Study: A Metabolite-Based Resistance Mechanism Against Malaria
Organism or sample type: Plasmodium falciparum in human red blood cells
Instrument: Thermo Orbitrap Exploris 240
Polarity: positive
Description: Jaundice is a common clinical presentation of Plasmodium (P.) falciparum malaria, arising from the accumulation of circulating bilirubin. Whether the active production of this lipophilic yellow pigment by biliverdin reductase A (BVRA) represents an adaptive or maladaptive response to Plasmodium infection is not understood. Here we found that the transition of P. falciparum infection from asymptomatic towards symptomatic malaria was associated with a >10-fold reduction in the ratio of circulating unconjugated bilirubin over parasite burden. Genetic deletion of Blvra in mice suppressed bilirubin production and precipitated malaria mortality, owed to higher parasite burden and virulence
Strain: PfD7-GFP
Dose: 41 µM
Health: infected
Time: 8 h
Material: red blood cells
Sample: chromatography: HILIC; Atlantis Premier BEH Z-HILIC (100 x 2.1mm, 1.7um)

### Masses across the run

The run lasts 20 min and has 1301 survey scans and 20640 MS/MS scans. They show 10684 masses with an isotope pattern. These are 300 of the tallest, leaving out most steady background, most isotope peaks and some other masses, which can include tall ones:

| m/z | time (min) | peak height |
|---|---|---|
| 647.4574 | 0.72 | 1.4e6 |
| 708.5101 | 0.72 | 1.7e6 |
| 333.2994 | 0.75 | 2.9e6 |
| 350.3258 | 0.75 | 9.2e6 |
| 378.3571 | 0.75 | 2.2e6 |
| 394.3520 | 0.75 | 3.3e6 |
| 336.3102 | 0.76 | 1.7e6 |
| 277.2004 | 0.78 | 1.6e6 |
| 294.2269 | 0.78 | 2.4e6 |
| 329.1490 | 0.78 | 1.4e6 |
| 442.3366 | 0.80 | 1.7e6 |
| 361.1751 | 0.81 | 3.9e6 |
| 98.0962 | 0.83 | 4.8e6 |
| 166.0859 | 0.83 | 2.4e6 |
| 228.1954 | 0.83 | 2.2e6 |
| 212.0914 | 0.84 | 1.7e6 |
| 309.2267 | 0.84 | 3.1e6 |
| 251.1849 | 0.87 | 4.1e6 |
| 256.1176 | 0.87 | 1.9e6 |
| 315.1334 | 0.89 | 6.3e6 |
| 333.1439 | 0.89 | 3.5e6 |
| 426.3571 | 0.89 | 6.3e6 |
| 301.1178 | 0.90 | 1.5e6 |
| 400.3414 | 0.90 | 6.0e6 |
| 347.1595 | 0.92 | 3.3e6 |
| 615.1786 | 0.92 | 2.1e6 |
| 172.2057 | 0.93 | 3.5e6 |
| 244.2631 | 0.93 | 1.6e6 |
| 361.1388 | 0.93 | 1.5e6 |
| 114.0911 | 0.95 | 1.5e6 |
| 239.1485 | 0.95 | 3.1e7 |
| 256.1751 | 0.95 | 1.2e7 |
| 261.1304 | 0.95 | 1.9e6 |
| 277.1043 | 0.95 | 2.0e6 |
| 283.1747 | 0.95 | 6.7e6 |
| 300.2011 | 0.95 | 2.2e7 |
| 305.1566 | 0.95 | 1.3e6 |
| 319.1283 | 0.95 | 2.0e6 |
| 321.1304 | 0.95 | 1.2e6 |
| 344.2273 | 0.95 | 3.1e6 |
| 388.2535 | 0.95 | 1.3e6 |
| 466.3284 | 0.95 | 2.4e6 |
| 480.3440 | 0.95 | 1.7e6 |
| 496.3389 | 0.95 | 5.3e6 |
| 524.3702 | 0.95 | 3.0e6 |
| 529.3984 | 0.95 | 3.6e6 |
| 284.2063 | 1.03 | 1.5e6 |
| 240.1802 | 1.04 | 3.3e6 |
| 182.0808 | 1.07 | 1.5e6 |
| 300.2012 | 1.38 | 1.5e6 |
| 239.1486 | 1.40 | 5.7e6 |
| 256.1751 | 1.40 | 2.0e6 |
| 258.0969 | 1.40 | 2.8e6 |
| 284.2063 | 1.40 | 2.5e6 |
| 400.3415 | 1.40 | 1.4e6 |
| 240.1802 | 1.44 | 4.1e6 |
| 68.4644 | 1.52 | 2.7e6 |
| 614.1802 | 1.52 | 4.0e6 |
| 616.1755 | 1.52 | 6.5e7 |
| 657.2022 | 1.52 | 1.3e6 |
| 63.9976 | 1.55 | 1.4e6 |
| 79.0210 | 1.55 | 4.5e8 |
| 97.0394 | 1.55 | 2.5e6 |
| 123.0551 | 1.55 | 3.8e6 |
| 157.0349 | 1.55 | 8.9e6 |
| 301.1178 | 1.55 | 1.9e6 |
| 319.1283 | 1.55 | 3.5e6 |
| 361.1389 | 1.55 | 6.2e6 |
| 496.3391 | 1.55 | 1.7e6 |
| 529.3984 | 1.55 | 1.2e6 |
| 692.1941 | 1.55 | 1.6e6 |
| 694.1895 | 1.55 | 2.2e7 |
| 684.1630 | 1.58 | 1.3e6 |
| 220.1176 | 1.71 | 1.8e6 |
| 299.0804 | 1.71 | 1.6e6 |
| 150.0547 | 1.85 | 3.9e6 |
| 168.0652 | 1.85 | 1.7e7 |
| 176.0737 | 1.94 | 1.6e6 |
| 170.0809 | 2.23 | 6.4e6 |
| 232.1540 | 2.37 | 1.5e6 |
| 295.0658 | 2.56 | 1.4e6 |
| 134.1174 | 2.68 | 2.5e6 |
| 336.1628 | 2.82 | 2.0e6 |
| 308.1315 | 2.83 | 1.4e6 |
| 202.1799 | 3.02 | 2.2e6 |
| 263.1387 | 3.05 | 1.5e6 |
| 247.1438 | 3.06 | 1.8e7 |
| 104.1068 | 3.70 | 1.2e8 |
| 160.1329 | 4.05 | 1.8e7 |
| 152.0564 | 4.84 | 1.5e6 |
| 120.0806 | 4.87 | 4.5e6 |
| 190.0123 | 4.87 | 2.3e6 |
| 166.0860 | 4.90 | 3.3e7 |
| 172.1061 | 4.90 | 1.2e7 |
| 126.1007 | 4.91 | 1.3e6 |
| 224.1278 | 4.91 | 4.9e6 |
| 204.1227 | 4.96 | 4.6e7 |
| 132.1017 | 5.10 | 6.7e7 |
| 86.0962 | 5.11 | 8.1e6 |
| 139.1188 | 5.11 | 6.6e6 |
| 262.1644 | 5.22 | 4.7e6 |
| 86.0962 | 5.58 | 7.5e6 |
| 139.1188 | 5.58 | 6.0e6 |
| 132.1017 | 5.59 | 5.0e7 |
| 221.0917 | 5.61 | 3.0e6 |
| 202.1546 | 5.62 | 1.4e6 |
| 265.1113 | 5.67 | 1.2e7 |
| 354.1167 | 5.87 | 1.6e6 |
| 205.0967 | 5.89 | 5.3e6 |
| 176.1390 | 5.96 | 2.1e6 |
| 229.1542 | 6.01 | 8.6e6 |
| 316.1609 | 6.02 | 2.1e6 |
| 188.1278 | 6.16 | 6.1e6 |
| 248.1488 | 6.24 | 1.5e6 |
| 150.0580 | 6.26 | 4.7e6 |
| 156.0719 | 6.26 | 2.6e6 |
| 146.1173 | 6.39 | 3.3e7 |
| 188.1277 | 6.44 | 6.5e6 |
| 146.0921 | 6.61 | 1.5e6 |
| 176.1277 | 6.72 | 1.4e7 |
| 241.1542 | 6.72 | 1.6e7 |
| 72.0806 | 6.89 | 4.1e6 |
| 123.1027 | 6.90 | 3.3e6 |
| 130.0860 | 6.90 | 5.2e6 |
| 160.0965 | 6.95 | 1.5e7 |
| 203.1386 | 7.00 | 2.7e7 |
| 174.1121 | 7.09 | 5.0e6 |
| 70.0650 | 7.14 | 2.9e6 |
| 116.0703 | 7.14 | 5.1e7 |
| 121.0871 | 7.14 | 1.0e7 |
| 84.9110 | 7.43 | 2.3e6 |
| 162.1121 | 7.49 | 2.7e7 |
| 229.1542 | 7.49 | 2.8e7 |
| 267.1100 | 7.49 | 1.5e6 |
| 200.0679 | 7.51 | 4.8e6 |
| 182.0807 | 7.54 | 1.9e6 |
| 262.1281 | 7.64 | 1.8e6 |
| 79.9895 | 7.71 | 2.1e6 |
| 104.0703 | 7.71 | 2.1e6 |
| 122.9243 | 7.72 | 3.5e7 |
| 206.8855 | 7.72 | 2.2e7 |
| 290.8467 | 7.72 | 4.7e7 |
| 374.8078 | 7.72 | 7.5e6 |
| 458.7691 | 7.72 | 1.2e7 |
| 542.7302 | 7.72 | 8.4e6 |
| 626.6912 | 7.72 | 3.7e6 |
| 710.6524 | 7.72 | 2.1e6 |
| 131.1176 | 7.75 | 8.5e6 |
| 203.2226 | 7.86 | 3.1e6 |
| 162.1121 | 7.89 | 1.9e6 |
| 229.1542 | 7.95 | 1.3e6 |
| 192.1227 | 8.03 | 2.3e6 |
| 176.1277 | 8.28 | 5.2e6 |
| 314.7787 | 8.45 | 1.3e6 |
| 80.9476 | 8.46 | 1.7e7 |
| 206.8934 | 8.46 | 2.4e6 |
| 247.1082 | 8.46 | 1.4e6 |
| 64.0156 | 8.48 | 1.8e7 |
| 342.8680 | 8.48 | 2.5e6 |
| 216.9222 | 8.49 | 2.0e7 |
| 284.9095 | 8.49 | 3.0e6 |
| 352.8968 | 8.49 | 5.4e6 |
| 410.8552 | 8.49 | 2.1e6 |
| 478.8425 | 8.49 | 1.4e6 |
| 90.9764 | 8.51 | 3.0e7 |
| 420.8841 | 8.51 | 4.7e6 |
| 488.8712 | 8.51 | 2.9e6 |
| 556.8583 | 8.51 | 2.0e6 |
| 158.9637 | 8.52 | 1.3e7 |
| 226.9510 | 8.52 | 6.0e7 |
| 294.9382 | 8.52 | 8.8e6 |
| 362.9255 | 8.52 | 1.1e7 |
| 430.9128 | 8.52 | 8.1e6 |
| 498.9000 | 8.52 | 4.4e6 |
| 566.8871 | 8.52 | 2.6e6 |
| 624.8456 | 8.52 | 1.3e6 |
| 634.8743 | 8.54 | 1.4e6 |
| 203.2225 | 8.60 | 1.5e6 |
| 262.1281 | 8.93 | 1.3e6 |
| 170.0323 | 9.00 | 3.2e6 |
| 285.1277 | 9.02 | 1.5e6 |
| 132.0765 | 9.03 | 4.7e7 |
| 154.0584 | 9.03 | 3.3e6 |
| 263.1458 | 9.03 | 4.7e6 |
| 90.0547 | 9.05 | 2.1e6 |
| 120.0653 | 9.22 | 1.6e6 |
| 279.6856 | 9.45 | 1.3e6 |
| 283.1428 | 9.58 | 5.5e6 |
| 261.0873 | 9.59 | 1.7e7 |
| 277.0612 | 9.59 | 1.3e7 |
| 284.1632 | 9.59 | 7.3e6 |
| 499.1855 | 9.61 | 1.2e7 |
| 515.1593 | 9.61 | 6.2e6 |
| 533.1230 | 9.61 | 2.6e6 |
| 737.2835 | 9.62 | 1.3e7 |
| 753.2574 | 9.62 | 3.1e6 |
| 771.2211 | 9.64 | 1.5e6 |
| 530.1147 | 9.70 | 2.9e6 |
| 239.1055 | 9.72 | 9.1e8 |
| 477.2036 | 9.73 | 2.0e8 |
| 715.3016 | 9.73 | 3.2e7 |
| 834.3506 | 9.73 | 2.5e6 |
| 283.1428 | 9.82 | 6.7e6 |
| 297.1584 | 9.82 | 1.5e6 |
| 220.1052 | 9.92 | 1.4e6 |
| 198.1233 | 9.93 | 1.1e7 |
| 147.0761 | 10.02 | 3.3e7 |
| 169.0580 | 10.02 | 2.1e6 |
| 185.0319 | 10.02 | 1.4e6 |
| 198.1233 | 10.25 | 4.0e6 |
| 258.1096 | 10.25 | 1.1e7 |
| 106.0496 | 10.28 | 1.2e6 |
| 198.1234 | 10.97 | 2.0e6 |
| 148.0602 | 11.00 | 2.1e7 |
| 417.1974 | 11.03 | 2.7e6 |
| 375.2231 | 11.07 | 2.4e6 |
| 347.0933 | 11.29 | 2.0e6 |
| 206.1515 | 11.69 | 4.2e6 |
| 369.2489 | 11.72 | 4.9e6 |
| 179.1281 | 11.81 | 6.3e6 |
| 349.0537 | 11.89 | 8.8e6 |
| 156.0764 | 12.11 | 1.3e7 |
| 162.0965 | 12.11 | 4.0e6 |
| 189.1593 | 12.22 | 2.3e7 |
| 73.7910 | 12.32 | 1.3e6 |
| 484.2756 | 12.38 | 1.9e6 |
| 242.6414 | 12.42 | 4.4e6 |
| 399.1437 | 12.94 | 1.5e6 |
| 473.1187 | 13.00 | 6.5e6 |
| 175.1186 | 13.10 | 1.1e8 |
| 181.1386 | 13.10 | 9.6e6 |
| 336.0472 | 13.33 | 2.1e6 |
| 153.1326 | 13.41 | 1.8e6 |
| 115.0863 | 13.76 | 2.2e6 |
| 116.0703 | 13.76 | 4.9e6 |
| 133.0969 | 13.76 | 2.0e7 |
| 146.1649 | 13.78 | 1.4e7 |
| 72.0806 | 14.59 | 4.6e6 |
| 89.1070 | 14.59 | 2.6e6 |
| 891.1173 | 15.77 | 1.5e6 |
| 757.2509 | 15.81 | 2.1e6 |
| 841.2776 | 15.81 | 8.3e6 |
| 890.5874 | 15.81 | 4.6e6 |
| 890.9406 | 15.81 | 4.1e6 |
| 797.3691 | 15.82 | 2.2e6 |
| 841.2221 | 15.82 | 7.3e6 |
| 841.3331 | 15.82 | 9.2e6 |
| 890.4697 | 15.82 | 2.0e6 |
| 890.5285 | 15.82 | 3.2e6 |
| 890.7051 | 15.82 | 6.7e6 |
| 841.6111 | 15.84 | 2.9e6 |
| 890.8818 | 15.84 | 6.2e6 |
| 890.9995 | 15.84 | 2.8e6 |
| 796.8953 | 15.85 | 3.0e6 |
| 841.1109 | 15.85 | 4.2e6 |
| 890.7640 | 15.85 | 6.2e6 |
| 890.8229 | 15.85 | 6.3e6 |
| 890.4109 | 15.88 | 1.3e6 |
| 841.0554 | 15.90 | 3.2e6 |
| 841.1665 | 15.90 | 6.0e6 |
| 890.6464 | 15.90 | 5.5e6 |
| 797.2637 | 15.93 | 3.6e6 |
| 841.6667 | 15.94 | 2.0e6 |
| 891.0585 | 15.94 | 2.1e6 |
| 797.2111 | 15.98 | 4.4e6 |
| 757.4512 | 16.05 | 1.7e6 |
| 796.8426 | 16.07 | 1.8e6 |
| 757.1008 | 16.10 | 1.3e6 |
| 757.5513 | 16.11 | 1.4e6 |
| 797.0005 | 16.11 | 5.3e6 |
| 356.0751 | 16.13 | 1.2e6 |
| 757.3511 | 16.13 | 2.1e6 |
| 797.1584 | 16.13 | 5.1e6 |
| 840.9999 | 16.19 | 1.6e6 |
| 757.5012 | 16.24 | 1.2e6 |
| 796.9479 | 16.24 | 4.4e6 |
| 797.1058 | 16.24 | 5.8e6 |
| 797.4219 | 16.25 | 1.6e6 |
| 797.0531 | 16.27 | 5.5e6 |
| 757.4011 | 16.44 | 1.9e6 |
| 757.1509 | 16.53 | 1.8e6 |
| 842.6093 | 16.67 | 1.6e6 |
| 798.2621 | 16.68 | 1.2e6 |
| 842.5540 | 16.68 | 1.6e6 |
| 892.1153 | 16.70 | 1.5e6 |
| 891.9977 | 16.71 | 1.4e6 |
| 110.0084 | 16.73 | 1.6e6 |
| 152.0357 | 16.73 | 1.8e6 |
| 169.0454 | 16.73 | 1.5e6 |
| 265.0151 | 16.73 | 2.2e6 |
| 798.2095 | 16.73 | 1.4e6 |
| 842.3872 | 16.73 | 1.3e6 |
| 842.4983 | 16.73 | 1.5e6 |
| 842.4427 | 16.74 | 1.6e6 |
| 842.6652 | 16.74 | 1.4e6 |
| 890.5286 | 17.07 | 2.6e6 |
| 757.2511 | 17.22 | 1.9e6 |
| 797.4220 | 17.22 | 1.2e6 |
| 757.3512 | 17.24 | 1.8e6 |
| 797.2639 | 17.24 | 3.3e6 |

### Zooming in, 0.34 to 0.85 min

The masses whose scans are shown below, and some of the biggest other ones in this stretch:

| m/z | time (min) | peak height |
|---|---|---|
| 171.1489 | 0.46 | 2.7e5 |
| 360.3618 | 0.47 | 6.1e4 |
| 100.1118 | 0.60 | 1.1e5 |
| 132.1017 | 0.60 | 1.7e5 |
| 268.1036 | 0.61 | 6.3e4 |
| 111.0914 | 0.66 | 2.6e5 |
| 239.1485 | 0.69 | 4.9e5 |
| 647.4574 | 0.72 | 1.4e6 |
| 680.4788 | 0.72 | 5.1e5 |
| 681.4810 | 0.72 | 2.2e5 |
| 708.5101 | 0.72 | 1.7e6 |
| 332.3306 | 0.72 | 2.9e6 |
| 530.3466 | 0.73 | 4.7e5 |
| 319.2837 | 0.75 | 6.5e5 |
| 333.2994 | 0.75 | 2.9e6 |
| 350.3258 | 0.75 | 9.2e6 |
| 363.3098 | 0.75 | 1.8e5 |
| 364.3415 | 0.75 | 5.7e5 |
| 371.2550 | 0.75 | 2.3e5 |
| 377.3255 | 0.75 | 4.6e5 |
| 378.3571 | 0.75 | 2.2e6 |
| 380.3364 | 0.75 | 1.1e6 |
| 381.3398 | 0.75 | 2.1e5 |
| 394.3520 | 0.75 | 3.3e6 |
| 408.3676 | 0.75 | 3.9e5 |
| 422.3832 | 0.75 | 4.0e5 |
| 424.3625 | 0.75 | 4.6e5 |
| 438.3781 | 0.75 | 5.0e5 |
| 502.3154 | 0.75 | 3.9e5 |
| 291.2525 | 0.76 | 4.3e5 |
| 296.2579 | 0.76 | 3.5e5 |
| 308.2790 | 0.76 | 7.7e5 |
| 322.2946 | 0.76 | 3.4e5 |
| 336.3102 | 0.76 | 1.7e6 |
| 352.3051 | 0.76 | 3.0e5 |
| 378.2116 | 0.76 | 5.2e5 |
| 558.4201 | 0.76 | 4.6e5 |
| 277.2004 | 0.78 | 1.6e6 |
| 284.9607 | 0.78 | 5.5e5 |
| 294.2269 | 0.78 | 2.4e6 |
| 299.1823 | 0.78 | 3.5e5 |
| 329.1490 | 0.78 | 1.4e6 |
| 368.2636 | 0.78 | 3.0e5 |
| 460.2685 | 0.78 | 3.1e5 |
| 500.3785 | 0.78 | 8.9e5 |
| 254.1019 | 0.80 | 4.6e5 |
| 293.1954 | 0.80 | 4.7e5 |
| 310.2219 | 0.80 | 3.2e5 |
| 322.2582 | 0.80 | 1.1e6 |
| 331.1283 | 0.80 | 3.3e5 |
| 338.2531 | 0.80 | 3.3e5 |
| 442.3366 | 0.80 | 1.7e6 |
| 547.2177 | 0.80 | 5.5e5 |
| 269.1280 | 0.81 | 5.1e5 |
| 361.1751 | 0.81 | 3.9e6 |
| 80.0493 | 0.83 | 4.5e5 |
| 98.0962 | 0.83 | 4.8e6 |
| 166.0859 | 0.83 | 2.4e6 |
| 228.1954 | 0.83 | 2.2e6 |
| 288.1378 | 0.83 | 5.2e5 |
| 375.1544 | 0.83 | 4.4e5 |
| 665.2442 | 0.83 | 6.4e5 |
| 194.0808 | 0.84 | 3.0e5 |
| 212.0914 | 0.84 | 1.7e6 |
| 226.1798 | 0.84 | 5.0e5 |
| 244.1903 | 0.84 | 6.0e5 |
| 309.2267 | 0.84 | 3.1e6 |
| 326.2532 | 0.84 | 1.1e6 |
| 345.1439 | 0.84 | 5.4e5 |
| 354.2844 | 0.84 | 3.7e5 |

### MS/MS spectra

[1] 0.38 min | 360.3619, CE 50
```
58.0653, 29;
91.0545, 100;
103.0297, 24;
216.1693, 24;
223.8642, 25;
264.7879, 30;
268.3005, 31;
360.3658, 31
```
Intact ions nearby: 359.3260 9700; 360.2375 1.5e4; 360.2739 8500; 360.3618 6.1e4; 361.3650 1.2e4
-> Cetalkonium, CCCCCCCCCCCCCCCC[N+](C)(C)Cc1ccccc1 or a close isomer (C25H46N, [M]+).
Candidates for C25H46N [M]+, with the chance of each: Cetalkonium, CCCCCCCCCCCCCCCC[N+](C)(C)Cc1ccccc1 46% | something else 54%
Annotated peaks: 360.3658: precursor | 268.3005: C18H38N+ | 91.0545: C7H7+ | 58.0653: C3H8N+

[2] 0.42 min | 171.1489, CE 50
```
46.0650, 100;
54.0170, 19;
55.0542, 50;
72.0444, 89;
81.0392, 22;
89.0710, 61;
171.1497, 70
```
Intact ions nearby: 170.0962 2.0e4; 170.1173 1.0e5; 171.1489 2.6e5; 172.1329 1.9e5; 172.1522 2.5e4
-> [M+H]+ of C9H18N2O: 3-Cyclohexyl-1,1-dimethylurea, CN(C)C(=O)NC1CCCCC1.
Candidates for C9H18N2O [M+H]+, with the chance of each: 3-Cyclohexyl-1,1-dimethylurea, CN(C)C(=O)NC1CCCCC1 91% | something else 9%
Annotated peaks: 171.1497: precursor | 89.0710: C3H9N2O+ | 72.0444: C3H6NO+ | 55.0542: C4H7+ | 46.0650: C2H8N+

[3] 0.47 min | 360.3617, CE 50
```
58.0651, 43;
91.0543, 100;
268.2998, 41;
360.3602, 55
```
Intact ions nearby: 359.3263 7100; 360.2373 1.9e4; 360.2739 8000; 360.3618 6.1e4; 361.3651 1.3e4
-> Cetalkonium, CCCCCCCCCCCCCCCC[N+](C)(C)Cc1ccccc1 or a close isomer (C25H46N, [M]+).
Candidates for C25H46N [M]+, with the chance of each: Cetalkonium, CCCCCCCCCCCCCCCC[N+](C)(C)Cc1ccccc1 48% | something else 52%
Annotated peaks: 360.3602: precursor | 268.2998: C18H38N+ | 91.0543: C7H7+ | 58.0651: C3H8N+

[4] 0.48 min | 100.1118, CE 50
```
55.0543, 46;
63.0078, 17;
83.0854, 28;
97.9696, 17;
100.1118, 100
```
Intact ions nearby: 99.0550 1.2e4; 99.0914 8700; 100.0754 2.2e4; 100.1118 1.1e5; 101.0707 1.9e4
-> Ion formula C6H14N+; adduct and structure open.
Annotated peaks: 100.1118: precursor | 83.0854: C6H11+ | 55.0543: C4H7+

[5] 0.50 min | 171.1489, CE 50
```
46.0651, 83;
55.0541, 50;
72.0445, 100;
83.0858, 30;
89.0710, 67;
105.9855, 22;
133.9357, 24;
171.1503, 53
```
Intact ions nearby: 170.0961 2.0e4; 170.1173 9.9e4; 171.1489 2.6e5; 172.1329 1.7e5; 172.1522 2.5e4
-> [M+H]+ of C9H18N2O: 3-Cyclohexyl-1,1-dimethylurea, CN(C)C(=O)NC1CCCCC1. Likely class: Organic carbonic acids and derivatives.
Candidates for C9H18N2O [M+H]+, with the chance of each: 3-Cyclohexyl-1,1-dimethylurea, CN(C)C(=O)NC1CCCCC1 92% | something else 8%
Annotated peaks: 171.1503: precursor | 89.0710: C3H9N2O+ | 83.0858: C6H11+ | 72.0445: C3H6NO+ | 55.0541: C4H7+ | 46.0651: C2H8N+

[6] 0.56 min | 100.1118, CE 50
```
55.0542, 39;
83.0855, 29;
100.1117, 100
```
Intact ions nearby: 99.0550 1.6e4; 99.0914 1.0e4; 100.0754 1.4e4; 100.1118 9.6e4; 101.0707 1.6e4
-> Ion formula C6H14N+; adduct and structure open.
Annotated peaks: 100.1117: precursor | 83.0855: C6H11+ | 55.0542: C4H7+

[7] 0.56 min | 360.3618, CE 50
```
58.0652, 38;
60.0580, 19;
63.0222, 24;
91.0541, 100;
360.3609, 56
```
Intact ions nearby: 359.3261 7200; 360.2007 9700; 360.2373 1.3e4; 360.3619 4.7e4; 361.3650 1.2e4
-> Ion formula C25H46N+; adduct and structure open. Likely class: Benzene and substituted derivatives.
Annotated peaks: 360.3609: precursor | 91.0541: C7H7+ | 63.0222: C5H3+ | 58.0652: C3H8N+

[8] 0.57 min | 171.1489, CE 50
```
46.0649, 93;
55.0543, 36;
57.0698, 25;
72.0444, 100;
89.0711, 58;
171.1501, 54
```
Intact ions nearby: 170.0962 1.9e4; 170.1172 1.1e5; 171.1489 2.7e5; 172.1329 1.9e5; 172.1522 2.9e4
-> [M+H]+ of C9H18N2O: 3-Cyclohexyl-1,1-dimethylurea, CN(C)C(=O)NC1CCCCC1.
Candidates for C9H18N2O [M+H]+, with the chance of each: 3-Cyclohexyl-1,1-dimethylurea, CN(C)C(=O)NC1CCCCC1 91% | something else 9%
Annotated peaks: 171.1501: precursor | 89.0711: C3H9N2O+ | 72.0444: C3H6NO+ | 57.0698: C4H9+ | 55.0543: C4H7+ | 46.0649: C2H8N+

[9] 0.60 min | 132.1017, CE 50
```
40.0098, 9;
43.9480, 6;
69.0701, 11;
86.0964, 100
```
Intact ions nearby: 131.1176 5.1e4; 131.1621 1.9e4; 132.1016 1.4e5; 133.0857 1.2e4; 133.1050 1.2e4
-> C6H14NO2+; most likely C6H13NO2 as [M+H]+. No structure assigned. Likely class: Carboxylic acids and derivatives.
Candidates for C6H13NO2 [M+H]+, with the chance of each: Leucine, CC(C)CC(N)C(=O)O 37% | Isoleucine, CCC(C)C(N)C(=O)O 8% | Norleucine, CCCCC(N)C(=O)O 6% | something else 49%
Annotated peaks: 86.0964: C5H12N+ | 69.0701: C5H9+

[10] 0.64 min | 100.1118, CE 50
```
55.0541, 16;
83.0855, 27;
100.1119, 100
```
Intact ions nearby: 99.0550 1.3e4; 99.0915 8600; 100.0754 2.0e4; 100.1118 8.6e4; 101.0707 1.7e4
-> Ion formula C6H14N+; adduct and structure open.
Annotated peaks: 100.1119: precursor | 83.0855: C6H11+ | 55.0541: C4H7+

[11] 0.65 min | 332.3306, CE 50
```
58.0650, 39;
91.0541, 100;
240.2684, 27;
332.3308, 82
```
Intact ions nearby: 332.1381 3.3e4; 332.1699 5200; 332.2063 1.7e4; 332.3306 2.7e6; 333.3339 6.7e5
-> Benzyl-dimethyl-tetradecylammonium, CCCCCCCCCCCCCC[N+](C)(C)Cc1ccccc1 or a close isomer (C23H42N, [M]+).
Annotated peaks: 332.3308: precursor | 240.2684: C16H34N+ | 91.0541: C7H7+ | 58.0650: C3H8N+

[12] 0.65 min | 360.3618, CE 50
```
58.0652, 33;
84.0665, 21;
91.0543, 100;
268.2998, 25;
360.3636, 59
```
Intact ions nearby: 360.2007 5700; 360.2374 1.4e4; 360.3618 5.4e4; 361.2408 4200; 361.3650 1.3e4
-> Cetalkonium, CCCCCCCCCCCCCCCC[N+](C)(C)Cc1ccccc1 or a close isomer (C25H46N, [M]+). Likely class: Benzene and substituted derivatives.
Candidates for C25H46N [M]+, with the chance of each: Cetalkonium, CCCCCCCCCCCCCCCC[N+](C)(C)Cc1ccccc1 48% | something else 52%
Annotated peaks: 360.3636: precursor | 268.2998: C18H38N+ | 91.0543: C7H7+ | 58.0652: C3H8N+

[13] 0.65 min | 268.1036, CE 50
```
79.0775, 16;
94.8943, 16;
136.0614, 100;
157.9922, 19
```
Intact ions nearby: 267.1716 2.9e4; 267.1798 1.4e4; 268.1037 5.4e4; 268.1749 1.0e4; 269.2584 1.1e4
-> Ion formula C10H14N5O4+; adduct and structure open.
Candidates for C10H13N5O4 [M+H]+, with the chance of each: 2-(hydroxymethyl)-5-(2-imino-1H-purin-9-yl)oxolane-3,4-diol, N=c1nc2c(c[nH]1)ncn2C1OC(CO)C(O)C1O 15% | Adenosine, Nc1ncnc2c1ncn2C1OC(CO)C(O)C1O 6% | 2-(6-aminopurin-9-yl)oxane-3,4,5-triol, Nc1ncnc2c1ncn2C1OCC(O)C(O)C1O 4% | something else 75%
Annotated peaks: 136.0614: C5H6N5+

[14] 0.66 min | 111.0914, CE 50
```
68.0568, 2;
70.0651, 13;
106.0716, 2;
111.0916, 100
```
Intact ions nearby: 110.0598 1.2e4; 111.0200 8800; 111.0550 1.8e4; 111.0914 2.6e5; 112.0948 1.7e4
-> Ion formula C6H11N2+; adduct and structure open.
Annotated peaks: 111.0916: precursor | 70.0651: C4H8N+

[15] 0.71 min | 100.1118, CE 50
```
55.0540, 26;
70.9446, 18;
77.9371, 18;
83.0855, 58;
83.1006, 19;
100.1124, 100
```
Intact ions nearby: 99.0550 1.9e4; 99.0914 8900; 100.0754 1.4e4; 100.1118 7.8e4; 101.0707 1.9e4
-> Ion formula C6H14N+; adduct and structure open.
Annotated peaks: 100.1124: precursor | 83.0855: C6H11+ | 55.0540: C4H7+

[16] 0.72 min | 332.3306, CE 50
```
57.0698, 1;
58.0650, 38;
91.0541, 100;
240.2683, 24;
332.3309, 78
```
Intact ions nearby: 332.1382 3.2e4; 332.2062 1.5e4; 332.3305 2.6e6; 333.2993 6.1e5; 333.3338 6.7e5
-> Benzyl-dimethyl-tetradecylammonium, CCCCCCCCCCCCCC[N+](C)(C)Cc1ccccc1 or a close isomer (C23H42N, [M]+).
Annotated peaks: 332.3309: precursor | 240.2683: C16H34N+ | 91.0541: C7H7+ | 58.0650: C3H8N+

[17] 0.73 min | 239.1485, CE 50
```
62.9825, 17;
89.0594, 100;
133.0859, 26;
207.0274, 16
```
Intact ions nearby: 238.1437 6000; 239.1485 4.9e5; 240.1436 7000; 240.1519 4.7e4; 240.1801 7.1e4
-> Ion formula C10H23O6+; adduct and structure open. Possibly formed in the source.
Annotated peaks: 133.0859: C6H13O3+ | 89.0594: C4H9O2+

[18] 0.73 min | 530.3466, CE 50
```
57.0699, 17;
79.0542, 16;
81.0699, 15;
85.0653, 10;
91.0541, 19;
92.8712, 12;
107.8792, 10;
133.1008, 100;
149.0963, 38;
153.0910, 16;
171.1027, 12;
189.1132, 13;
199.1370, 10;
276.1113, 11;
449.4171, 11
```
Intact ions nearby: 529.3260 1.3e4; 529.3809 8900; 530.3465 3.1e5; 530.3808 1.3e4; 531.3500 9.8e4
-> C31H48NO6+; most likely C31H44O6 as [M+NH4]+. No structure assigned. Likely class: Benzene and substituted derivatives.
Annotated peaks: 153.0910: C9H13O2+ | 149.0963: C10H13O+ | 133.1008: C10H13+ | 91.0541: C7H7+ | 85.0653: C5H9O+ | 81.0699: C6H9+ | 79.0542: C6H7+ | 57.0699: C4H9+

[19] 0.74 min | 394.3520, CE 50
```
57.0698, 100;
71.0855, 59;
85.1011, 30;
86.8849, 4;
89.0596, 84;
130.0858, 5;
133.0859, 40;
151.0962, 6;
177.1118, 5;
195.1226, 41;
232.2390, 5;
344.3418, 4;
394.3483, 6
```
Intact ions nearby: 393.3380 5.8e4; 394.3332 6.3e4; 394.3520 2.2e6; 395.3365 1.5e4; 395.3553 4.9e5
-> C21H48NO5+; most likely C21H44O5 as [M+NH4]+. No structure assigned.
Annotated peaks: 394.3483: precursor | 195.1226: C8H19O5+ | 151.0962: C6H15O4+ | 85.1011: C6H13+ | 71.0855: C5H11+ | 57.0698: C4H9+

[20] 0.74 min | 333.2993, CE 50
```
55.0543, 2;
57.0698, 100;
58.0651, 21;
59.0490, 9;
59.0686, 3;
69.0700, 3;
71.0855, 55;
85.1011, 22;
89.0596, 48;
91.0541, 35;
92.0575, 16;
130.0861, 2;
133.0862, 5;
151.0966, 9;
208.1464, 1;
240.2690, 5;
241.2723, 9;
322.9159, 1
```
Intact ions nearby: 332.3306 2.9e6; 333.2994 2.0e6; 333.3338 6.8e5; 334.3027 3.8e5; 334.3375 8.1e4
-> Tentatively 2-[2-(2-tridecoxyethoxy)ethoxy]ethanol, CCCCCCCCCCCCCOCCOCCOCCO or a related isomer (C19H40O4, [M+H]+). Likely class: Organooxygen compounds.
Annotated peaks: 151.0966: C6H15O4+ | 91.0541: C7H7+ | 85.1011: C6H13+ | 71.0855: C5H11+ | 59.0490: C3H7O+ | 57.0698: C4H9+

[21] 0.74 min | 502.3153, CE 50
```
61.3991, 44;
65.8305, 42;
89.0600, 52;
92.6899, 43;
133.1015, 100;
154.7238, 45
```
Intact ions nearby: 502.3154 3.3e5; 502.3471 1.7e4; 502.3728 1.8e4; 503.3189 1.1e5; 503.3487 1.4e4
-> Ion formula C29H44NO6+; adduct and structure open. This scan alone may not settle the call. Much of the strong signal is not assigned to this ion.

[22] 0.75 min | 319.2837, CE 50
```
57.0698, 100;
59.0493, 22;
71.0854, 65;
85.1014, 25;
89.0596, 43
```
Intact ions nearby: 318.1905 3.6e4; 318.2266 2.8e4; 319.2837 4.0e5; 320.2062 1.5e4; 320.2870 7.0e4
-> C18H39O4+; most likely C18H38O4 as [M+H]+. No structure assigned. Likely class: Organooxygen compounds.
Annotated peaks: 85.1014: C6H13+ | 71.0854: C5H11+ | 59.0493: C3H7O+ | 57.0698: C4H9+

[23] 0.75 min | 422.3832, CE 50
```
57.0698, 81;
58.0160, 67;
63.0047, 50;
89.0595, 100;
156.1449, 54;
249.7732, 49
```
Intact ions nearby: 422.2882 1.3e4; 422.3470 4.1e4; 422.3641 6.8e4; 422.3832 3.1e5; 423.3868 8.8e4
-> Ion formula C23H52NO5+; adduct and structure open. This scan alone may not settle the call. Much of the strong signal is not assigned to this ion.

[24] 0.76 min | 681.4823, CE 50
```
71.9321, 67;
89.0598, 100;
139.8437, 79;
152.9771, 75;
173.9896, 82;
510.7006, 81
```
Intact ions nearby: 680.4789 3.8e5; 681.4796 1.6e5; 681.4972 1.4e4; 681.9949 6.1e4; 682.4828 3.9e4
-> Ion formula C42H67NO4P+; adduct and structure open. The selected precursor is its M+1 isotope peak.

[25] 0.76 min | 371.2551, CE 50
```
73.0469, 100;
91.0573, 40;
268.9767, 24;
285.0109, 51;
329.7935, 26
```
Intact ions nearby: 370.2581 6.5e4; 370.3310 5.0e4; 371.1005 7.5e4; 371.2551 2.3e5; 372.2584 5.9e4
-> Comes out with scan 20, and together they fit one molecule, C19H40O4, as [M+H]+ there and [M+K]+ here. That would make the ion C19H40KO4+.

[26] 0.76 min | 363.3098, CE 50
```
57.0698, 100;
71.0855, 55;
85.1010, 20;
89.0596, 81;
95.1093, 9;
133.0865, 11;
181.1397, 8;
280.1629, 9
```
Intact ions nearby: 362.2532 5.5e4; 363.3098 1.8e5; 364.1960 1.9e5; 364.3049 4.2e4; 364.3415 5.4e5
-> [M+H]+ of C20H42O5; probably 3,6,9,12-Tetraoxatetracosan-1-ol, CCCCCCCCCCCCOCCOCCOCCOCCO or a near isomer. Likely class: Organooxygen compounds.
Annotated peaks: 85.1010: C6H13+ | 71.0855: C5H11+ | 57.0698: C4H9+

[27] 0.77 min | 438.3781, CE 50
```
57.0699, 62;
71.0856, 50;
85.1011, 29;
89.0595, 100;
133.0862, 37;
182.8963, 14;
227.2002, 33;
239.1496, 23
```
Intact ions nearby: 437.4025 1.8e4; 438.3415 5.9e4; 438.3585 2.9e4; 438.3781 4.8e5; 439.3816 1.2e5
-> C23H52NO6+; most likely C23H48O6 as [M+NH4]+. No structure assigned.
Annotated peaks: 239.1496: C10H23O6+ | 227.2002: C14H27O2+ | 85.1011: C6H13+ | 71.0856: C5H11+ | 57.0699: C4H9+

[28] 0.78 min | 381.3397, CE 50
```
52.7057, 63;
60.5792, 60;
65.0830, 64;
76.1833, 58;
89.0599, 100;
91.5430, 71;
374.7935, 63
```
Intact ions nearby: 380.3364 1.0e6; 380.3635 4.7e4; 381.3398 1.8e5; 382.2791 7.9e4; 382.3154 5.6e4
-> Ion formula C20H46NO5+; adduct and structure open. The selected precursor is its M+1 isotope peak.

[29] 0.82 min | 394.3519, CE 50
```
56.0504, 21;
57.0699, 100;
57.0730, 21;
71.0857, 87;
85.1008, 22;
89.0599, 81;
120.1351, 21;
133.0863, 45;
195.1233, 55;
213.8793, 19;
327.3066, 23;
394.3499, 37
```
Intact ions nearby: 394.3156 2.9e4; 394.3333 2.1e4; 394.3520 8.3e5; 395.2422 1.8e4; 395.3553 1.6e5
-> Ion formula C21H48NO5+; adduct and structure open. Likely class: Organooxygen compounds.
Annotated peaks: 394.3499: precursor | 195.1233: C8H19O5+ | 85.1008: C6H13+ | 71.0857: C5H11+ | 57.0699: C4H9+

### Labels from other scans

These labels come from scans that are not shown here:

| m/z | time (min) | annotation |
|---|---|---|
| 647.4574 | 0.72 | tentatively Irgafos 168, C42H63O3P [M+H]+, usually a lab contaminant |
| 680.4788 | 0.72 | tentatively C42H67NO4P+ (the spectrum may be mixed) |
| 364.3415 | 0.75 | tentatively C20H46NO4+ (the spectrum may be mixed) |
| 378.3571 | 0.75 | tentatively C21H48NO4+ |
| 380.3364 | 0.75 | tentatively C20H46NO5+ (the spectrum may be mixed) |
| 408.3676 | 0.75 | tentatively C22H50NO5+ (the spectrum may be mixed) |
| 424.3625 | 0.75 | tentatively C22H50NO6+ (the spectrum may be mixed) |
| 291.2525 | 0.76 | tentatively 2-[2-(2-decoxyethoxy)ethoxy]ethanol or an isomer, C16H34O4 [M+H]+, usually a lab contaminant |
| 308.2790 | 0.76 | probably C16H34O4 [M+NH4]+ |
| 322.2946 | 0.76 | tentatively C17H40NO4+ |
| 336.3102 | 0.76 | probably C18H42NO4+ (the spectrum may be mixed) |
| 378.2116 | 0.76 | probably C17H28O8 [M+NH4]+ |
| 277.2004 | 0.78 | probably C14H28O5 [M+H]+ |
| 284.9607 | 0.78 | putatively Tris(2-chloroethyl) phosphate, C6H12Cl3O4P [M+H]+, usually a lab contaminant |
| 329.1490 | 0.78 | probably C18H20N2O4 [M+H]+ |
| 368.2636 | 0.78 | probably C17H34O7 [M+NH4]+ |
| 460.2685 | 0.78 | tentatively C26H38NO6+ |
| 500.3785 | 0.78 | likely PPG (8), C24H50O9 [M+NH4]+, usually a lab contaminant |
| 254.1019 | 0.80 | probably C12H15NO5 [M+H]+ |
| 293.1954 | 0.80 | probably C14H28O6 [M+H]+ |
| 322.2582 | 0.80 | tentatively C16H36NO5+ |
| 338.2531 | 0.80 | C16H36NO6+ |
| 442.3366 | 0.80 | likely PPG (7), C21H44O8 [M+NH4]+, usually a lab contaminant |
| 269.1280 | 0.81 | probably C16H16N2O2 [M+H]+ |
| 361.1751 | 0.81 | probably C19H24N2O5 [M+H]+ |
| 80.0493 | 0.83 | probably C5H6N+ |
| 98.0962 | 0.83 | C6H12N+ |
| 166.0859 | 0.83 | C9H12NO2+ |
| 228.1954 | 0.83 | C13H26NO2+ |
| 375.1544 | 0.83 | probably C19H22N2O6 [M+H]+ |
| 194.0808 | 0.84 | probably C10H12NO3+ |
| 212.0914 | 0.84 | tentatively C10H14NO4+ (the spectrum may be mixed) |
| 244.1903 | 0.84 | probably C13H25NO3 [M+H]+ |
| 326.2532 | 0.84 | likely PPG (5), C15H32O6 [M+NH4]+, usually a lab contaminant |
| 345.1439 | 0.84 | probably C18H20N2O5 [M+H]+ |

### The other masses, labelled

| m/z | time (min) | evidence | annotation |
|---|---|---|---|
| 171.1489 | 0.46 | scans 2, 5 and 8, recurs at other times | 3-Cyclohexyl-1,1-dimethylurea, C9H18N2O [M+H]+ (perhaps background, or a peak's tail) |
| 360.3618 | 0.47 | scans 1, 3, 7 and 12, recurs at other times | Cetalkonium or an isomer, C25H46N [M]+, usually a lab contaminant (perhaps background, or a peak's tail) |
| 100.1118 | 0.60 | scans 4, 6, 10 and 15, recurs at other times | C6H14N+ (perhaps background, or a peak's tail) |
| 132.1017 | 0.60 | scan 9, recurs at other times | probably C6H13NO2 [M+H]+ (perhaps background, or a peak's tail) |
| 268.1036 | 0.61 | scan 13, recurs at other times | C10H14N5O4+ (perhaps background, or a peak's tail) |
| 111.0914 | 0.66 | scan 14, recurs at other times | C6H11N2+ (perhaps background, or a peak's tail) |
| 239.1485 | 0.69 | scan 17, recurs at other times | C10H23O6+ (perhaps background, or a peak's tail) |
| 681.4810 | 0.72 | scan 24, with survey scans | probably an isotope peak of 680.4788 |
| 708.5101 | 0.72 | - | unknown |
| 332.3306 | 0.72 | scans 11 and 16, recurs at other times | Benzyl-dimethyl-tetradecylammonium or an isomer, C23H42N [M]+, usually a lab contaminant (perhaps background, or a peak's tail) |
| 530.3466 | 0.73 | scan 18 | probably C31H44O6 [M+NH4]+ |
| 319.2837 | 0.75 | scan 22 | probably C18H38O4 [M+H]+ |
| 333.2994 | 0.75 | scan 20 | tentatively 2-[2-(2-tridecoxyethoxy)ethoxy]ethanol or an isomer, C19H40O4 [M+H]+, usually a lab contaminant |
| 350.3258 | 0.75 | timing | probably [M+NH4]+ of the molecule that gives 333.2994 (tentatively 2-[2-(2-tridecoxyethoxy)ethoxy]ethanol or an isomer), usually a lab contaminant |
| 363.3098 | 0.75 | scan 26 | likely 3,6,9,12-Tetraoxatetracosan-1-ol or an isomer, C20H42O5 [M+H]+, usually a lab contaminant |
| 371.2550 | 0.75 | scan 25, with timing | probably [M+K]+ of the molecule that gives 333.2994 (tentatively 2-[2-(2-tridecoxyethoxy)ethoxy]ethanol or an isomer), usually a lab contaminant |
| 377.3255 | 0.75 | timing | probably [M+H]+ of the molecule that gives 394.3520 (C21H44O5) |
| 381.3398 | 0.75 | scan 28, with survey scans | probably an isotope peak of 380.3364 |
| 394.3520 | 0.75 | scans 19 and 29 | probably C21H44O5 [M+NH4]+ |
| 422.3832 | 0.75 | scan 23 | probably C23H52NO5+ (the spectrum may be mixed) |
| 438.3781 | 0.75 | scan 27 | probably C23H48O6 [M+NH4]+ |
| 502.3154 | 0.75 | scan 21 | probably C29H44NO6+ (the spectrum may be mixed) |
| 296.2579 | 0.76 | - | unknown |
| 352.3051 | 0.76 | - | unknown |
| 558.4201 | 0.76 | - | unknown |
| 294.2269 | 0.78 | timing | probably [M+NH4]+ of the molecule that gives 277.2004 (C14H28O5) |
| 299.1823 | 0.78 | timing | probably [M+Na]+ of the molecule that gives 277.2004 (C14H28O5) |
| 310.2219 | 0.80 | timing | probably [M+NH4]+ of the molecule that gives 293.1954 (C14H28O6) |
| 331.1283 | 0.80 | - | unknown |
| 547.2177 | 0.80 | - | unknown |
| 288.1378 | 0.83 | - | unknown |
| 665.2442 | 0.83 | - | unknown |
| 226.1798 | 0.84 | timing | probably [M+H-H2O]+ of the molecule that gives 244.1903 (C13H25NO3) |
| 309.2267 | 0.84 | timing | probably [M+H]+ of the molecule that gives 326.2532 (likely PPG (5)), usually a lab contaminant |
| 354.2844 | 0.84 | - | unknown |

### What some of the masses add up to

- At 0.75 min, 3 masses probably come from one molecule, tentatively 2-[2-(2-tridecoxyethoxy)ethoxy]ethanol or an isomer (C19H40O4), usually a lab contaminant: 333.2994 [M+H]+, 350.3258 [M+NH4]+ and 371.2550 [M+K]+.
- At 0.75 min, 2 masses probably come from one molecule, C21H44O5: 394.3520 [M+NH4]+ and 377.3255 [M+H]+.
- At 0.78 min, 3 masses probably come from one molecule, C14H28O5: 277.2004 [M+H]+, 299.1823 [M+Na]+ and 294.2269 [M+NH4]+.
- At 0.80 min, 2 masses probably come from one molecule, C14H28O6: 293.1954 [M+H]+ and 310.2219 [M+NH4]+.
- At 0.84 min, 2 masses probably come from one molecule, likely PPG (5) (C15H32O6), usually a lab contaminant: 326.2532 [M+NH4]+ and 309.2267 [M+H]+.
- At 0.84 min, 2 masses probably come from one molecule, C13H25NO3: 244.1903 [M+H]+ and 226.1798 [M+H-H2O]+.